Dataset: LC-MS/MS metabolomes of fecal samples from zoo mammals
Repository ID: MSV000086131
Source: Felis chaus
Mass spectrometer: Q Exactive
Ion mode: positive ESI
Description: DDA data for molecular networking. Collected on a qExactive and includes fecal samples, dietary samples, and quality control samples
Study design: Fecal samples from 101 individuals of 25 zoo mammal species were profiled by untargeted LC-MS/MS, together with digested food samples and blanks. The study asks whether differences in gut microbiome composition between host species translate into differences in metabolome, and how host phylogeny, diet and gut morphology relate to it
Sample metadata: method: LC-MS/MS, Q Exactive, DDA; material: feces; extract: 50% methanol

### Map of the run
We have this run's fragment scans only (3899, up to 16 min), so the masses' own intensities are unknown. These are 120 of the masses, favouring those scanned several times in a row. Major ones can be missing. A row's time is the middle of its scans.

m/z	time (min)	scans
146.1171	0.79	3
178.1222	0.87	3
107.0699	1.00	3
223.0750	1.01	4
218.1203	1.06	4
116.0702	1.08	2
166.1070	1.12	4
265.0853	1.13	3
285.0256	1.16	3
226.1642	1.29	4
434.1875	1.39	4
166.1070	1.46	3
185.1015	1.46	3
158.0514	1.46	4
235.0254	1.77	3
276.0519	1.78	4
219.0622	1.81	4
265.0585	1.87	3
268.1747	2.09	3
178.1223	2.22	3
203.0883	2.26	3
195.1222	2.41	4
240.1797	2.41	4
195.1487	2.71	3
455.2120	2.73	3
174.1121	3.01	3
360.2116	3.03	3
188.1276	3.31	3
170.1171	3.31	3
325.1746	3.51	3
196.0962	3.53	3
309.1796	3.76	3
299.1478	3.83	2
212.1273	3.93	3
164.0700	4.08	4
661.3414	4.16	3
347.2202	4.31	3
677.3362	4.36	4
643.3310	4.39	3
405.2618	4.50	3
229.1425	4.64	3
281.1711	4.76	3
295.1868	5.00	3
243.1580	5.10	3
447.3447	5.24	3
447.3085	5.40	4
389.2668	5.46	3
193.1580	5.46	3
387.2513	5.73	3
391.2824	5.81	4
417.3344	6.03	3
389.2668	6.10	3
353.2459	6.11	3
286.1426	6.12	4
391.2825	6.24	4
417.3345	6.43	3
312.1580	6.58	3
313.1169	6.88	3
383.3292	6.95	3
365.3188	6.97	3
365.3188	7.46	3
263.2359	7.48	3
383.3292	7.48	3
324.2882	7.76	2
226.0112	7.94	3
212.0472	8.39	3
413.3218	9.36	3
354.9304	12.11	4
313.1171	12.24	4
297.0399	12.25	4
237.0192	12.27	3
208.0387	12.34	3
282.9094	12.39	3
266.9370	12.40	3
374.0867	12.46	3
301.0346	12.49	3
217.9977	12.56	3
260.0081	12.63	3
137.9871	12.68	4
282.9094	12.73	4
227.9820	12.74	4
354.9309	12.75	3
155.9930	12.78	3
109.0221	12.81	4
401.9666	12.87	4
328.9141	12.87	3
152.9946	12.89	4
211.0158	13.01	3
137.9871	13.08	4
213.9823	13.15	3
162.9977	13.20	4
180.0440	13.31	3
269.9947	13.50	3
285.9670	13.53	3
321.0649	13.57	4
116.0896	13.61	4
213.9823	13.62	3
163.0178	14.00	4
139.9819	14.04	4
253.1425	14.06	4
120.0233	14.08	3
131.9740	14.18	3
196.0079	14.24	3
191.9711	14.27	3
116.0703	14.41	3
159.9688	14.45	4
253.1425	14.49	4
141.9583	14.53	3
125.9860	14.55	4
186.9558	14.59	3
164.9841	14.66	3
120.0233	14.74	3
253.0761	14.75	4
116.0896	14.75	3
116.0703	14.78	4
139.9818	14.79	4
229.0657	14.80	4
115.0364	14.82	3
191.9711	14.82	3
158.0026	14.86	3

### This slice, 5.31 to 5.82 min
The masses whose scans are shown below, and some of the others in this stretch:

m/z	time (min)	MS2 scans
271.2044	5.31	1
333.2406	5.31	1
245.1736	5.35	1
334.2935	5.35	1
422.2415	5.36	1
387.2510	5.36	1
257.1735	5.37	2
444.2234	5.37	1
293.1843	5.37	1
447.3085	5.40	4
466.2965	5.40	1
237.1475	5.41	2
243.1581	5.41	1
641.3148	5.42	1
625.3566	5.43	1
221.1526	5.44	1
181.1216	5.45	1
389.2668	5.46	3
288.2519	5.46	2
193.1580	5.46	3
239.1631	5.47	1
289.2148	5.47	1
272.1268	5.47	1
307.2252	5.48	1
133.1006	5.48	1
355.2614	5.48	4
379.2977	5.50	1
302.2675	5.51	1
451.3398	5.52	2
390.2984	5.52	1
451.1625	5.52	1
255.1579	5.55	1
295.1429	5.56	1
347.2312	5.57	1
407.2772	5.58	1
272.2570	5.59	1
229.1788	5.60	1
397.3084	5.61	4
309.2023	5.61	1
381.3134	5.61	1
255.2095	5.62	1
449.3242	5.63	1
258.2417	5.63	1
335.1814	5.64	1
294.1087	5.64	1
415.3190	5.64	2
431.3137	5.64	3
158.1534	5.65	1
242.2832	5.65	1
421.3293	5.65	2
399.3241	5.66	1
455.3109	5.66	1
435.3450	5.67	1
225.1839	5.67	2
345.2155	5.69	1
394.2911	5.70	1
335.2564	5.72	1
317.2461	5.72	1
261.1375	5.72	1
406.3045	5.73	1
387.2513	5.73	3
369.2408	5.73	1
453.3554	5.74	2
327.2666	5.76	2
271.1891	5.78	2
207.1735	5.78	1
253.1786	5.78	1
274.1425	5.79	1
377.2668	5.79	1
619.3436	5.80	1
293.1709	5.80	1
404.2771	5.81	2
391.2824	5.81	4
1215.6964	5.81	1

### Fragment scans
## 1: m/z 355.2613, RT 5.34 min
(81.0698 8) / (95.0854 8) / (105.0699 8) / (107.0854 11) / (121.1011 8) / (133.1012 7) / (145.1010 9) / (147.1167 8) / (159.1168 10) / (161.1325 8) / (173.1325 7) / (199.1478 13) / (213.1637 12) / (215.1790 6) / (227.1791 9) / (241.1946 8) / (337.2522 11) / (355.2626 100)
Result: Formula only (level 4): ion C24H35O2+; adduct uncertain.
Assigned peaks: 355.2626: C24H35O2+ precursor | 337.2522: C24H33O+ (H2O lost) | 241.1946: C18H25+ | 227.1791: C17H23+ | 215.1790: C16H23+ | 213.1637: C16H21+ | 199.1478: C15H19+ | 173.1325: C13H17+ | 161.1325: C12H17+ | 159.1168: C12H15+ | 147.1167: C11H15+ | 145.1010: C11H13+ | 133.1012: C10H13+ | 121.1011: C9H13+ | 107.0854: C8H11+ | 105.0699: C8H9+ | 95.0854: C7H11+ | 81.0698: C6H9+

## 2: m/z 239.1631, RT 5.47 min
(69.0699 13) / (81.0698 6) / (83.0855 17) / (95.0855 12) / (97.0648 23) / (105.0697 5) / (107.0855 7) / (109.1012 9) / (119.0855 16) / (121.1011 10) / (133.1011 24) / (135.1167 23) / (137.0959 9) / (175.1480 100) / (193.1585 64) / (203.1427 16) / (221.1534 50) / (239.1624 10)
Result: Likely formula C14H22O3 ([M+H]+, ion C14H23O3+). Confidence 0.72.
Assigned peaks: 239.1624: C14H23O3+ precursor | 221.1534: C14H21O2+ (H2O lost) | 203.1427: C14H19O+ (2 H2O lost) | 193.1585: C13H21O+ (CH2O2 lost) | 175.1480: C13H19+ (CH2O2 + H2O lost) | 137.0959: C9H13O+ | 135.1167: C10H15+ | 133.1011: C10H13+ | 121.1011: C9H13+ | 119.0855: C9H11+ | 109.1012: C8H13+ | 107.0855: C8H11+ | 105.0697: C8H9+ | 97.0648: C6H9O+ | 95.0855: C7H11+ | 83.0855: C6H11+ | 81.0698: C6H9+ | 69.0699: C5H9+

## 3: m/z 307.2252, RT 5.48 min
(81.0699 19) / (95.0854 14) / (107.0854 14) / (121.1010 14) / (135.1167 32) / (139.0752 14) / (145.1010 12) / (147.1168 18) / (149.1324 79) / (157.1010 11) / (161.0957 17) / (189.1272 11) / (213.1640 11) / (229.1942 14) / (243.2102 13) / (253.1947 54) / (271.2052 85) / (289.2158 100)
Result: Likely formula C19H30O3 ([M+H]+, ion C19H31O3+). Confidence 0.90.
Assigned peaks: 289.2158: C19H29O2+ (H2O lost) | 271.2052: C19H27O+ (2 H2O lost) | 253.1947: C19H25+ (3 H2O lost) | 243.2102: C18H27+ (CH2O2 + H2O lost) | 229.1942: C17H25+ (C2H6O3 lost) | 213.1640: C16H21+ | 189.1272: C13H17O+ | 161.0957: C11H13O+ | 157.1010: C12H13+ | 149.1324: C11H17+ | 147.1168: C11H15+ | 145.1010: C11H13+ | 139.0752: C8H11O2+ | 135.1167: C10H15+ | 121.1010: C9H13+ | 107.0854: C8H11+ | 95.0854: C7H11+ | 81.0699: C6H9+

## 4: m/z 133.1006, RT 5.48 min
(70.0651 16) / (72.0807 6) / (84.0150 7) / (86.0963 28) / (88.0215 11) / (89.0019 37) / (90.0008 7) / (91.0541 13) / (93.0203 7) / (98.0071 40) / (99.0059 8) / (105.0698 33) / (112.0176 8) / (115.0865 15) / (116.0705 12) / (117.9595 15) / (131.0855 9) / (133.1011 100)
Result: Losses from the precursor: C2H4 to 105.0698, C3H6 to 91.0541. Fragments with one fitting formula: 131.0855 C10H11+, 105.0698 C8H9+, 91.0541 C7H7+. No formula scored well. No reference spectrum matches.

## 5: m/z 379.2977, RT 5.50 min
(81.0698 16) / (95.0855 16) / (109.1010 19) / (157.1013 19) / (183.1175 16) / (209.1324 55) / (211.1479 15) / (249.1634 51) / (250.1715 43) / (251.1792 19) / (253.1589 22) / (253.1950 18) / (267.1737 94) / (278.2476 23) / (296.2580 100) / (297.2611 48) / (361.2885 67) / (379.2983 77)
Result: Losses from the precursor: H2O to 361.2885. Fragments with one fitting formula: 157.1013 C12H13+, 109.1010 C8H13+, 95.0855 C7H11+, 81.0698 C6H9+. No formula scored well. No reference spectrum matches.

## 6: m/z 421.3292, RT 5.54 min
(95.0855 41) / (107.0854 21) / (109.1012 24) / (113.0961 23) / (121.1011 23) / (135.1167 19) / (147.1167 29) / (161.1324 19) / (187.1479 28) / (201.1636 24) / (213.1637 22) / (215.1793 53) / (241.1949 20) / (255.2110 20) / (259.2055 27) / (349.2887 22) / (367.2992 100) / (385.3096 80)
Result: Composition C26H45O4+; not identified further. Confidence 1.00. Class: Steroids and steroid derivatives.
Assigned peaks: 385.3096: C26H41O2+ (2 H2O lost) | 367.2992: C26H39O+ (3 H2O lost) | 349.2887: C26H37+ | 259.2055: C18H27O+ | 215.1793: C16H23+ | 213.1637: C16H21+ | 201.1636: C15H21+ | 187.1479: C14H19+ | 161.1324: C12H17+ | 147.1167: C11H15+ | 135.1167: C10H15+ | 121.1011: C9H13+ | 113.0961: C7H13O+ | 109.1012: C8H13+ | 107.0854: C8H11+ | 95.0855: C7H11+

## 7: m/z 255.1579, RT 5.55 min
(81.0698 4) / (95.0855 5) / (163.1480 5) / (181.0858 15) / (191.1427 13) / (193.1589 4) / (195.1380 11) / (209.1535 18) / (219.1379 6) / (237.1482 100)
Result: Likely formula C14H22O4 ([M+H]+, ion C14H23O4+). Confidence 0.96.
Assigned peaks: 237.1482: C14H21O3+ (H2O lost) | 219.1379: C14H19O2+ (2 H2O lost) | 209.1535: C13H21O2+ (CH2O2 lost) | 195.1380: C12H19O2+ (C2H4O2 lost) | 193.1589: C13H21O+ (CH2O3 lost) | 191.1427: C13H19O+ (CH2O2 + H2O lost) | 181.0858: C10H13O3+ (C4H10O lost) | 163.1480: C12H19+ (C2H4O4 lost) | 95.0855: C7H11+ | 81.0698: C6H9+

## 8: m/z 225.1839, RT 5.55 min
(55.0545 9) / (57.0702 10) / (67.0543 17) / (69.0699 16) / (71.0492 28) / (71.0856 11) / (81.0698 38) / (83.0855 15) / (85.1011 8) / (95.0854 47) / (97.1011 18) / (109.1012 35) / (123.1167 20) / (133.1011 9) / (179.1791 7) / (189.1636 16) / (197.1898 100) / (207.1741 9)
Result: Composition C14H25O2+; not identified further. Confidence 1.00. Class: Fatty Acyls.
Assigned peaks: 207.1741: C14H23O+ (H2O lost) | 197.1898: C13H25O+ (CO lost) | 189.1636: C14H21+ (2 H2O lost) | 179.1791: C13H23+ (CH2O2 lost) | 123.1167: C9H15+ | 109.1012: C8H13+ | 97.1011: C7H13+ | 95.0854: C7H11+ | 85.1011: C6H13+ | 83.0855: C6H11+ | 81.0698: C6H9+ | 71.0856: C5H11+ | 71.0492: C4H7O+ | 69.0699: C5H9+ | 67.0543: C5H7+ | 57.0702: C4H9+ | 55.0545: C4H7+

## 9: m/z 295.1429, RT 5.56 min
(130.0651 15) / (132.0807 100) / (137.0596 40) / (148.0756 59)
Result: Best ion formula, uncertain: C18H19N2O2+. Confidence 0.66.
Assigned peaks: 148.0756: C9H10NO+ | 137.0596: C8H9O2+ | 132.0807: C9H10N+ | 130.0651: C9H8N+

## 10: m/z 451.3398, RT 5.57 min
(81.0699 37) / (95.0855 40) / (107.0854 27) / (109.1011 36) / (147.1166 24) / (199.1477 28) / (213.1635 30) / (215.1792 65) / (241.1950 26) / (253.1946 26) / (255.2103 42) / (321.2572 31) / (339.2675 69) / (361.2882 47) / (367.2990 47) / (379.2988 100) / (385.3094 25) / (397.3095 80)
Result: Composition C27H47O5+; not identified further. Confidence 1.00. Class: Steroids and steroid derivatives.
Assigned peaks: 397.3095: C27H41O2+ (3 H2O lost) | 385.3094: C26H41O2+ | 379.2988: C27H39O+ | 367.2990: C26H39O+ | 361.2882: C27H37+ | 339.2675: C24H35O+ | 321.2572: C24H33+ | 241.1950: C18H25+ | 215.1792: C16H23+ | 213.1635: C16H21+ | 199.1477: C15H19+ | 147.1166: C11H15+ | 109.1011: C8H13+ | 107.0854: C8H11+ | 95.0855: C7H11+ | 81.0699: C6H9+

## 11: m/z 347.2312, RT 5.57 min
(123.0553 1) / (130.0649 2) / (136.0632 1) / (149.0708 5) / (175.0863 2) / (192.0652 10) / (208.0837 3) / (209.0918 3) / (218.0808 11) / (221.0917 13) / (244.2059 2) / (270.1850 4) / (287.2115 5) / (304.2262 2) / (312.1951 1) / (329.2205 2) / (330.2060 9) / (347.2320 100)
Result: Likely formula C20H30N2O3 ([M+H]+, ion C20H31N2O3+). Confidence 0.88.
Assigned peaks: 347.2320: C20H31N2O3+ precursor | 330.2060: C20H28NO3+ (NH3 lost) | 312.1951: C20H26NO2+ (H2O + NH3 lost) | 304.2262: C19H30NO2+ (HNCO lost) | 287.2115: C18H27N2O+ (C2H4O2 lost) | 270.1850: C18H24NO+ (C2H7NO2 lost) | 244.2059: C17H26N+ | 221.0917: C11H13N2O3+ | 218.0808: C12H12NO3+ | 209.0918: C10H13N2O3+ | 208.0837: C10H12N2O3+• | 192.0652: C10H10NO3+ | 175.0863: C10H11N2O+ | 149.0708: C8H9N2O+ | 136.0632: C7H8N2O+• | 130.0649: C9H8N+ | 123.0553: C6H7N2O+

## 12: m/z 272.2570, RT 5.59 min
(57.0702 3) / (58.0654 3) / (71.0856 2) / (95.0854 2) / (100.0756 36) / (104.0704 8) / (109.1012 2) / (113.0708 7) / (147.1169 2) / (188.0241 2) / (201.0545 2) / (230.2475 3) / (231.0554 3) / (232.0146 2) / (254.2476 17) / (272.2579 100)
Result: Likely formula C16H33NO2 ([M+H]+, ion C16H34NO2+). Confidence 0.85.
Assigned peaks: 272.2579: C16H34NO2+ precursor | 254.2476: C16H32NO+ (H2O lost) | 230.2475: C14H32NO+ (C2H2O lost) | 147.1169: C11H15+ | 109.1012: C8H13+ | 104.0704: C4H10NO2+ | 100.0756: C5H10NO+ | 95.0854: C7H11+ | 71.0856: C5H11+ | 58.0654: C3H8N+ | 57.0702: C4H9+

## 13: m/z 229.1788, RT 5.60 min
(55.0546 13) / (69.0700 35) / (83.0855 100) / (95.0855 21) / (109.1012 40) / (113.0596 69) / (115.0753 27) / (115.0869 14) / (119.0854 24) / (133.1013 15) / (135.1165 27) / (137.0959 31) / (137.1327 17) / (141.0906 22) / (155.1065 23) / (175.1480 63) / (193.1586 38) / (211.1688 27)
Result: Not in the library, but it fragments like 12-Hydroxy lauric acid (O=C(O)CCCCCCCCCCCO) offset by +12.0000 = +C. Ion C13H25O3+, neutral C13H24O3. The scaffold is a hypothesis.
Assigned peaks: 211.1688: C13H23O2+ (H2O lost) | 193.1586: C13H21O+ (2 H2O lost) | 175.1480: C13H19+ (3 H2O lost) | 141.0906: C8H13O2+ (C5H12O lost) | 135.1165: C10H15+ | 133.1013: C10H13+ | 119.0854: C9H11+ | 115.0753: C6H11O2+ | 113.0596: C6H9O2+ | 109.1012: C8H13+ | 95.0855: C7H11+ | 83.0855: C6H11+ | 69.0700: C5H9+ | 55.0546: C4H7+

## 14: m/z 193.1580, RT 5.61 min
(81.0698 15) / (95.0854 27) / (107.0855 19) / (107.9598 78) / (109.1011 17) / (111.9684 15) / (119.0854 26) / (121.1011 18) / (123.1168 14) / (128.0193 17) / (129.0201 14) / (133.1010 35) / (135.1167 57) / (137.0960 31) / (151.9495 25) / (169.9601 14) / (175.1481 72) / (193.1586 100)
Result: Composition C13H21O+; not identified further. Confidence 1.00.
Assigned peaks: 193.1586: C13H21O+ precursor | 175.1481: C13H19+ (H2O lost) | 137.0960: C9H13O+ (C4H8 lost) | 135.1167: C10H15+ (C3H6O lost) | 133.1010: C10H13+ (C3H8O lost) | 123.1168: C9H15+ (C4H6O lost) | 121.1011: C9H13+ (C4H8O lost) | 119.0854: C9H11+ (C4H10O lost) | 109.1011: C8H13+ (C5H8O lost) | 107.0855: C8H11+ (C5H10O lost) | 95.0854: C7H11+ (C6H10O lost) | 81.0698: C6H9+

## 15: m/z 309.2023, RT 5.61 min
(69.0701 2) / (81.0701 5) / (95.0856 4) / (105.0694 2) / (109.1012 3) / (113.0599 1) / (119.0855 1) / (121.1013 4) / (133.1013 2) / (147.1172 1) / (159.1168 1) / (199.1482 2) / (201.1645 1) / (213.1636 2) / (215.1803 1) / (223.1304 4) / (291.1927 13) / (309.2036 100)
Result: Likely formula C16H30O4 ([M+Na]+, ion C16H30NaO4+). Confidence 0.75.
Assigned peaks: 309.2036: C16H30NaO4+ precursor | 291.1927: C16H28NaO3+ (H2O lost) | 223.1304: C11H20NaO3+ (C5H10O lost) | 213.1636: C16H21+ | 201.1645: C15H21+ | 199.1482: C15H19+ | 159.1168: C12H15+ | 147.1172: C11H15+ | 133.1013: C10H13+ | 121.1013: C9H13+ | 119.0855: C9H11+ | 113.0599: C6H9O2+ | 109.1012: C8H13+ | 105.0694: C8H9+ | 95.0856: C7H11+ | 81.0701: C6H9+ | 69.0701: C5H9+

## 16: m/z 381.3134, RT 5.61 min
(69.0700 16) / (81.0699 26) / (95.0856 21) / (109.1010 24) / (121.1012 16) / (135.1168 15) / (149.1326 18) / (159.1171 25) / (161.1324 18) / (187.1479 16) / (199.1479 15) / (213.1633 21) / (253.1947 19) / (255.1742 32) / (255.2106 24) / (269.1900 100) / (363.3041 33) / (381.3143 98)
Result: Best ion formula, uncertain: C27H41O+. Confidence 0.80.
Assigned peaks: 381.3143: C27H41O+ precursor | 363.3041: C27H39+ (H2O lost) | 269.1900: C19H25O+ | 255.2106: C19H27+ | 255.1742: C18H23O+ | 253.1947: C19H25+ | 213.1633: C16H21+ | 199.1479: C15H19+ | 187.1479: C14H19+ | 161.1324: C12H17+ | 159.1171: C12H15+ | 149.1326: C11H17+ | 135.1168: C10H15+ | 121.1012: C9H13+ | 109.1010: C8H13+ | 95.0856: C7H11+ | 81.0699: C6H9+ | 69.0700: C5H9+

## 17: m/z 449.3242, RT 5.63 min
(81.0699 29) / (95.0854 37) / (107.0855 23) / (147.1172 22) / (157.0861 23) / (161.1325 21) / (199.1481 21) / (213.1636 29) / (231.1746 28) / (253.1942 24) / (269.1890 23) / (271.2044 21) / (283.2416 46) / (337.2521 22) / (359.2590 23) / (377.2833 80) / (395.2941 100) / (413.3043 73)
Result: Composition C27H45O5+; not identified further. Confidence 0.99. Class: Steroids and steroid derivatives.
Assigned peaks: 413.3043: C27H41O3+ (2 H2O lost) | 395.2941: C27H39O2+ (3 H2O lost) | 377.2833: C27H37O+ | 359.2590: C23H35O3+ (C4H10O2 lost) | 337.2521: C24H33O+ | 283.2416: C21H31+ | 231.1746: C16H23O+ | 213.1636: C16H21+ | 199.1481: C15H19+ | 161.1325: C12H17+ | 157.0861: C8H13O3+ | 147.1172: C11H15+ | 107.0855: C8H11+ | 95.0854: C7H11+ | 81.0699: C6H9+
Ranked candidates: CC(CCC(O)C(C)C(=O)O)C1CCC2C3C(O)C=C4CC(O)CCC4(C)C3CCC12C as [M+H]+ (9%) | CC(CCC(O)C(C)C(=O)O)C1CCC2C3CC(O)C4CC(O)CCC4(C)C3CC(O)C12C as [M+H-H2O]+ (4%) | CC(CCC(O)C(C)C(=O)O)C1CCC2C3C(O)CC4CC(O)CCC4(C)C3CC(O)C12C as [M+H-H2O]+ (3%) | other (84%)

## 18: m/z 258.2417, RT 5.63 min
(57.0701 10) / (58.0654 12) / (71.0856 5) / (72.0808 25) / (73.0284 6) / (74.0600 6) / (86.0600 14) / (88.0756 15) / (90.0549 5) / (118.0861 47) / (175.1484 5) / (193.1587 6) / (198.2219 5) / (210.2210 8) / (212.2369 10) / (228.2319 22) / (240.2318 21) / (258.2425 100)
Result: Composition C15H32NO2+; not identified further. Confidence 0.98.
Assigned peaks: 258.2425: C15H32NO2+ precursor | 240.2318: C15H30NO+ (H2O lost) | 228.2319: C14H30NO+ (CH2O lost) | 212.2369: C14H30N+ (CH2O2 lost) | 210.2210: C14H28N+ (CH4O2 lost) | 198.2219: C13H28N+ (C2H4O2 lost) | 118.0861: C5H12NO2+ | 90.0549: C3H8NO2+ | 88.0756: C4H10NO+ | 86.0600: C4H8NO+ | 74.0600: C3H8NO+ | 73.0284: C3H5O2+ | 72.0808: C4H10N+ | 71.0856: C5H11+ | 58.0654: C3H8N+ | 57.0701: C4H9+

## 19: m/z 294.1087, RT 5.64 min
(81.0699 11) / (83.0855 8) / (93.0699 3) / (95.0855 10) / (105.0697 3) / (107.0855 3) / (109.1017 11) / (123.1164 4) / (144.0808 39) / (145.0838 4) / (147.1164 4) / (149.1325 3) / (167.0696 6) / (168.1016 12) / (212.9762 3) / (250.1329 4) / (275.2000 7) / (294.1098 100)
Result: Candidate ion formulas, none certain: C11H21NO6P+ 0.52. Top candidate: [M+H]+ of C11H20NO6P. Under C11H21NO6P+: fragments: 168.1016 C9H14NO2+, 167.0696 C9H11O3+, 149.1325 C11H17+, 147.1164 C11H15+, 144.0808 C10H10N+, 123.1164 C9H15+, 109.1017 C8H13+, 107.0855 C8H11+, 105.0697 C8H9+, 95.0855 C7H11+, 93.0699 C7H9+, 83.0855 C6H11+, 81.0699 C6H9+. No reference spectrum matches.

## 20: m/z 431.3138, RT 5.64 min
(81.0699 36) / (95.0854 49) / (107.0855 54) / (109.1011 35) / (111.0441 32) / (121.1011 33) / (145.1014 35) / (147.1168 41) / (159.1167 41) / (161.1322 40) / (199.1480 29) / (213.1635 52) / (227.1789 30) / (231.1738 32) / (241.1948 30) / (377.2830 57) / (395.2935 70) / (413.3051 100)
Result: Composition C27H43O4+; not identified further. Confidence 1.00. Class: Steroids and steroid derivatives.
Assigned peaks: 413.3051: C27H41O3+ (H2O lost) | 395.2935: C27H39O2+ (2 H2O lost) | 377.2830: C27H37O+ (3 H2O lost) | 241.1948: C18H25+ | 231.1738: C16H23O+ | 227.1789: C17H23+ | 213.1635: C16H21+ | 199.1480: C15H19+ | 161.1322: C12H17+ | 159.1167: C12H15+ | 147.1168: C11H15+ | 145.1014: C11H13+ | 121.1011: C9H13+ | 111.0441: C6H7O2+ | 109.1011: C8H13+ | 107.0855: C8H11+ | 95.0854: C7H11+ | 81.0699: C6H9+

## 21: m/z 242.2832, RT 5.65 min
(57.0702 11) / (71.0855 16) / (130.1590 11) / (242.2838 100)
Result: Composition C16H36N+; not identified further. Confidence 1.00. Class: Organonitrogen compounds.
Assigned peaks: 242.2838: C16H36N+ precursor | 130.1590: C8H20N+ | 71.0855: C5H11+ | 57.0702: C4H9+

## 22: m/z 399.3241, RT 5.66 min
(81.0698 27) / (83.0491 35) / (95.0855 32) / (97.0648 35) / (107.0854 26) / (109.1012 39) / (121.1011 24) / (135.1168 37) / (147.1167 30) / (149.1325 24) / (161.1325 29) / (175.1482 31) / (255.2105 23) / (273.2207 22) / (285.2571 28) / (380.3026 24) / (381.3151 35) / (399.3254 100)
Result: Composition C27H43O2+; not identified further. Confidence 1.00.
Assigned peaks: 399.3254: C27H43O2+ precursor | 381.3151: C27H41O+ (H2O lost) | 285.2571: C21H33+ | 273.2207: C19H29O+ | 255.2105: C19H27+ | 175.1482: C13H19+ | 161.1325: C12H17+ | 149.1325: C11H17+ | 147.1167: C11H15+ | 135.1168: C10H15+ | 121.1011: C9H13+ | 109.1012: C8H13+ | 107.0854: C8H11+ | 97.0648: C6H9O+ | 95.0855: C7H11+ | 83.0491: C5H7O+ | 81.0698: C6H9+

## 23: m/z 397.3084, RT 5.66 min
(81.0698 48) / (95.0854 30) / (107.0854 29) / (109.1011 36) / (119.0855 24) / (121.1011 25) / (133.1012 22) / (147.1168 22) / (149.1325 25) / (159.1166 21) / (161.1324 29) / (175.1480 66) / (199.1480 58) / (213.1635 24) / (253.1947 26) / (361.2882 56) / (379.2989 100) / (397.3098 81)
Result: Composition C27H41O2+; not identified further. Confidence 0.99. Class: Steroids and steroid derivatives.
Assigned peaks: 397.3098: C27H41O2+ precursor | 379.2989: C27H39O+ (H2O lost) | 361.2882: C27H37+ (2 H2O lost) | 253.1947: C19H25+ | 213.1635: C16H21+ | 199.1480: C15H19+ | 175.1480: C13H19+ | 161.1324: C12H17+ | 159.1166: C12H15+ | 149.1325: C11H17+ | 147.1168: C11H15+ | 133.1012: C10H13+ | 121.1011: C9H13+ | 119.0855: C9H11+ | 109.1011: C8H13+ | 107.0854: C8H11+ | 95.0854: C7H11+ | 81.0698: C6H9+

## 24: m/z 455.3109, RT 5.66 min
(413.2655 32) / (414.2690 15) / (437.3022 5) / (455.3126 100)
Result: Best ion formula, uncertain: C27H44NaO4+. This ion alone may not settle the call. Confidence 0.61.
Assigned peaks: 455.3126: C27H44NaO4+ precursor | 437.3022: C27H42NaO3+ (H2O lost) | 413.2655: C24H38NaO4+ (C3H6 lost)

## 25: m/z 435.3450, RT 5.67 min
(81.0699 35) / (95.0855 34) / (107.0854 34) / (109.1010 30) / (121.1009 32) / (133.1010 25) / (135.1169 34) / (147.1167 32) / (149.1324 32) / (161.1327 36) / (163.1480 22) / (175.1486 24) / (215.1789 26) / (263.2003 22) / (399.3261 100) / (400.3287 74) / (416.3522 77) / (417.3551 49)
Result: Composition C27H47O4+; not identified further. Confidence 0.97. Class: Steroids and steroid derivatives.
Assigned peaks: 399.3261: C27H43O2+ (2 H2O lost) | 263.2003: C17H27O2+ | 215.1789: C16H23+ | 175.1486: C13H19+ | 163.1480: C12H19+ | 161.1327: C12H17+ | 149.1324: C11H17+ | 147.1167: C11H15+ | 135.1169: C10H15+ | 133.1010: C10H13+ | 121.1009: C9H13+ | 109.1010: C8H13+ | 107.0854: C8H11+ | 95.0855: C7H11+ | 81.0699: C6H9+
Ranked candidates for C27H46O4 [M+H]+: CC(CCC(O)C(C)C(=O)O)C1CCC2C3CCC4CC(O)CCC4(C)C3CCC12C (18%) | 3beta,7beta-Dihydroxy-5beta-cholestan-26-oic acid, CC(CCCC(C)C1CCC2C3C(O)CC4CC(O)CCC4(C)C3CCC12C)C(=O)O (11%) | 3beta,12alpha-Dihydroxy-5beta-cholestan-26-oic acid, CC(CCCC(C)C1CCC2C3CCC4CC(O)CCC4(C)C3CC(O)C12C)C(=O)O (10%) | other (61%)

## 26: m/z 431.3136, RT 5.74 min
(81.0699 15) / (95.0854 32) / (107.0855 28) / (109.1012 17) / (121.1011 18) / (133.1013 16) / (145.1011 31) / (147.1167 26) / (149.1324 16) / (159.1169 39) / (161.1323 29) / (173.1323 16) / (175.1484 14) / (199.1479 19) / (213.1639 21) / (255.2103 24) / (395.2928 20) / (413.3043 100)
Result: Composition C27H43O4+; not identified further. Confidence 1.00. Class: Steroids and steroid derivatives.
Assigned peaks: 413.3043: C27H41O3+ (H2O lost) | 395.2928: C27H39O2+ (2 H2O lost) | 255.2103: C19H27+ | 213.1639: C16H21+ | 199.1479: C15H19+ | 175.1484: C13H19+ | 173.1323: C13H17+ | 161.1323: C12H17+ | 159.1169: C12H15+ | 149.1324: C11H17+ | 147.1167: C11H15+ | 145.1011: C11H13+ | 133.1013: C10H13+ | 121.1011: C9H13+ | 109.1012: C8H13+ | 107.0855: C8H11+ | 95.0854: C7H11+ | 81.0699: C6H9+

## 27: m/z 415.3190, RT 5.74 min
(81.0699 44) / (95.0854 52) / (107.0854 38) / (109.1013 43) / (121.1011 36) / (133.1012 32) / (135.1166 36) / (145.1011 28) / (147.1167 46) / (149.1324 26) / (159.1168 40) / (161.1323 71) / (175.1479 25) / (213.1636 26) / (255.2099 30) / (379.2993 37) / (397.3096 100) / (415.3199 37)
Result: Composition C27H43O3+; not identified further. Confidence 1.00. Class: Steroids and steroid derivatives.
Assigned peaks: 415.3199: C27H43O3+ precursor | 397.3096: C27H41O2+ (H2O lost) | 379.2993: C27H39O+ (2 H2O lost) | 255.2099: C19H27+ | 213.1636: C16H21+ | 175.1479: C13H19+ | 161.1323: C12H17+ | 159.1168: C12H15+ | 149.1324: C11H17+ | 147.1167: C11H15+ | 145.1011: C11H13+ | 135.1166: C10H15+ | 133.1012: C10H13+ | 121.1011: C9H13+ | 109.1013: C8H13+ | 107.0854: C8H11+ | 95.0854: C7H11+ | 81.0699: C6H9+

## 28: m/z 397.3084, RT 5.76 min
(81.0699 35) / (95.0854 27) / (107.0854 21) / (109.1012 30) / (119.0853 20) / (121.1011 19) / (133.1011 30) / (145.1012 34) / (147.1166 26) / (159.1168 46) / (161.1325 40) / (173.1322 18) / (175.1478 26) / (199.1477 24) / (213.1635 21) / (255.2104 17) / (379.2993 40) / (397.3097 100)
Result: Composition C27H41O2+; not identified further. Confidence 1.00. Class: Steroids and steroid derivatives.
Assigned peaks: 397.3097: C27H41O2+ precursor | 379.2993: C27H39O+ (H2O lost) | 255.2104: C19H27+ | 213.1635: C16H21+ | 199.1477: C15H19+ | 175.1478: C13H19+ | 173.1322: C13H17+ | 161.1325: C12H17+ | 159.1168: C12H15+ | 147.1166: C11H15+ | 145.1012: C11H13+ | 133.1011: C10H13+ | 121.1011: C9H13+ | 119.0853: C9H11+ | 109.1012: C8H13+ | 107.0854: C8H11+ | 95.0854: C7H11+ | 81.0699: C6H9+

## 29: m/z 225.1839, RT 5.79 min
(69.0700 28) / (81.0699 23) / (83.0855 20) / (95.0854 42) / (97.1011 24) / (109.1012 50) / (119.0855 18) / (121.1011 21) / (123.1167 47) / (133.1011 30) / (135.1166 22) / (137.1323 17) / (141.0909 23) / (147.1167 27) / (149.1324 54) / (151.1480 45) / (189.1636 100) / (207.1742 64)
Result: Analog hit: 12-Hydroxy lauric acid | O=C(O)CCCCCCCCCCCO | [M+H-H2O]+ | delta +26.0157 | +C2H2. Ion formula C14H25O2+. Suggests C2H2 more (two carbons and a double bond). The formula is firmer than the structure.
Assigned peaks: 207.1742: C14H23O+ (H2O lost) | 189.1636: C14H21+ (2 H2O lost) | 149.1324: C11H17+ (C3H8O2 lost) | 147.1167: C11H15+ | 141.0909: C8H13O2+ (C6H12 lost) | 137.1323: C10H17+ (C4H8O2 lost) | 135.1166: C10H15+ (C4H10O2 lost) | 123.1167: C9H15+ | 121.1011: C9H13+ | 119.0855: C9H11+ | 109.1012: C8H13+ | 97.1011: C7H13+ | 95.0854: C7H11+ | 83.0855: C6H11+ | 81.0699: C6H9+ | 69.0700: C5H9+

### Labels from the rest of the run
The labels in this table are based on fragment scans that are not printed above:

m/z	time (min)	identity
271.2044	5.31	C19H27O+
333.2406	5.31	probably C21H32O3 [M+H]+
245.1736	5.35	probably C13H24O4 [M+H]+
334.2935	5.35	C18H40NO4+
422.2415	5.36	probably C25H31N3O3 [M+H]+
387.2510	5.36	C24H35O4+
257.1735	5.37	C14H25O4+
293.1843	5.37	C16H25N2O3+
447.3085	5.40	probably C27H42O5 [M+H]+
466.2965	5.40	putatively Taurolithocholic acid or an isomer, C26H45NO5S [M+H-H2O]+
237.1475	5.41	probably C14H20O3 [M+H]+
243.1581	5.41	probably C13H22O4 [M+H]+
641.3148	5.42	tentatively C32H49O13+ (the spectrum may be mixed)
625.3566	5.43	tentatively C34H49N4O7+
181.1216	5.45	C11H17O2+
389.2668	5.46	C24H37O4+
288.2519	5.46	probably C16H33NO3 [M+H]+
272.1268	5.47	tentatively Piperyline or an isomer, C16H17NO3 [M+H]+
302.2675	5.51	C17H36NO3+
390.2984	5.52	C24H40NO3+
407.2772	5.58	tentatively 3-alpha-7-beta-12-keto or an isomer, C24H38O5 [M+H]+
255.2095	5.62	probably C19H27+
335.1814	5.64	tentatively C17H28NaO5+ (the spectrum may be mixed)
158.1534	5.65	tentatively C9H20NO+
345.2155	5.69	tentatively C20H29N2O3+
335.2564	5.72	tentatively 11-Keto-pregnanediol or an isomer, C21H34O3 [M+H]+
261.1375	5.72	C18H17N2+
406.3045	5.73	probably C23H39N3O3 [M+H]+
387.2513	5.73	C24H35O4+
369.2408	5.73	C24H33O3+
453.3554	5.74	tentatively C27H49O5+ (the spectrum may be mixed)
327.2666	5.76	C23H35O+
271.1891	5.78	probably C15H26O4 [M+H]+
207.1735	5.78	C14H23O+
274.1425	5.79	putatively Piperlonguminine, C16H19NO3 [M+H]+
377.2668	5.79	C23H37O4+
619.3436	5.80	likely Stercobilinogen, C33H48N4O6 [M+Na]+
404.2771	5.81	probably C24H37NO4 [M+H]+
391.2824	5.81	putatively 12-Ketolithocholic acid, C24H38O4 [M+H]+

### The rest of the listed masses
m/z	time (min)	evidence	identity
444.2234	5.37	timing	probably [M+Na]+ of the molecule that gives 422.2415 (C25H31N3O3)
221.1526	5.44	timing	probably [M+H-H2O]+ of the molecule that gives 239.1631 (C14H22O3)
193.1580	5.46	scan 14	C13H21O+
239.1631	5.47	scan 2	probably C14H22O3 [M+H]+
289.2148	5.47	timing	probably [M+H-H2O]+ of the molecule that gives 307.2252 (C19H30O3)
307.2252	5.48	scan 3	probably C19H30O3 [M+H]+
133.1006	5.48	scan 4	not assigned
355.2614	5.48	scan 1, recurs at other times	C24H35O2+ (perhaps background, or a peak's tail)
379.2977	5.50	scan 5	not assigned
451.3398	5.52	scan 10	C27H47O5+
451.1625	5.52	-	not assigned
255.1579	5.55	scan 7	probably C14H22O4 [M+H]+
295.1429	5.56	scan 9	tentatively C18H19N2O2+
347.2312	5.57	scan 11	probably C20H30N2O3 [M+H]+
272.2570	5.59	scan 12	probably C16H33NO2 [M+H]+
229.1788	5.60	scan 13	C13H25O3+
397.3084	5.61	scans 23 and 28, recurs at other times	C27H41O2+ (perhaps background, or a peak's tail)
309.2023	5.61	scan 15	probably C16H30O4 [M+Na]+
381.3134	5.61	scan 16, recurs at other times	tentatively C27H41O+ (perhaps background, or a peak's tail)
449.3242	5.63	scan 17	C27H45O5+
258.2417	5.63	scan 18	C15H32NO2+
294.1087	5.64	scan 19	not assigned
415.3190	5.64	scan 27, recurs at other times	C27H43O3+ (perhaps background, or a peak's tail)
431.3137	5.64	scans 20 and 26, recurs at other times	C27H43O4+ (perhaps background, or a peak's tail)
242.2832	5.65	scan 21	C16H36N+
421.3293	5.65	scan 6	C26H45O4+
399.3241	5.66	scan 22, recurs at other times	C27H43O2+ (perhaps background, or a peak's tail)
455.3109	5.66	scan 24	tentatively C27H44NaO4+
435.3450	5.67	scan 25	C27H47O4+
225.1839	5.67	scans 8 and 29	C14H25O2+
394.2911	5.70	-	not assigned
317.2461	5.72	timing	probably [M+H-H2O]+ of the molecule that gives 335.2564 (tentatively 11-Keto-pregnanediol or an isomer)
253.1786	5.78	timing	probably [M+H-H2O]+ of the molecule that gives 271.1891 (C15H26O4)
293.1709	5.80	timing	probably [M+Na]+ of the molecule that gives 271.1891 (C15H26O4)
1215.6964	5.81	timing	probably [2M+Na]+ of the molecule that gives 619.3436 (likely Stercobilinogen)

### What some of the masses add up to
- At 5.36 min, 2 masses probably come from one molecule, C25H31N3O3: 422.2415 [M+H]+ and 444.2234 [M+Na]+.
- At 5.47 min, 2 masses probably come from one molecule, C14H22O3: 239.1631 [M+H]+ and 221.1526 [M+H-H2O]+.
- At 5.48 min, 2 masses probably come from one molecule, C19H30O3: 307.2252 [M+H]+ and 289.2148 [M+H-H2O]+.
- At 5.72 min, 2 masses probably come from one molecule, tentatively 11-Keto-pregnanediol or an isomer (C21H34O3): 335.2564 [M+H]+ and 317.2461 [M+H-H2O]+.
- At 5.78 min, 3 masses probably come from one molecule, C15H26O4: 271.1891 [M+H]+, 293.1709 [M+Na]+ and 253.1786 [M+H-H2O]+.
- At 5.80 min, 2 masses probably come from one molecule, likely Stercobilinogen (C33H48N4O6): 619.3436 [M+Na]+ and 1215.6964 [2M+Na]+.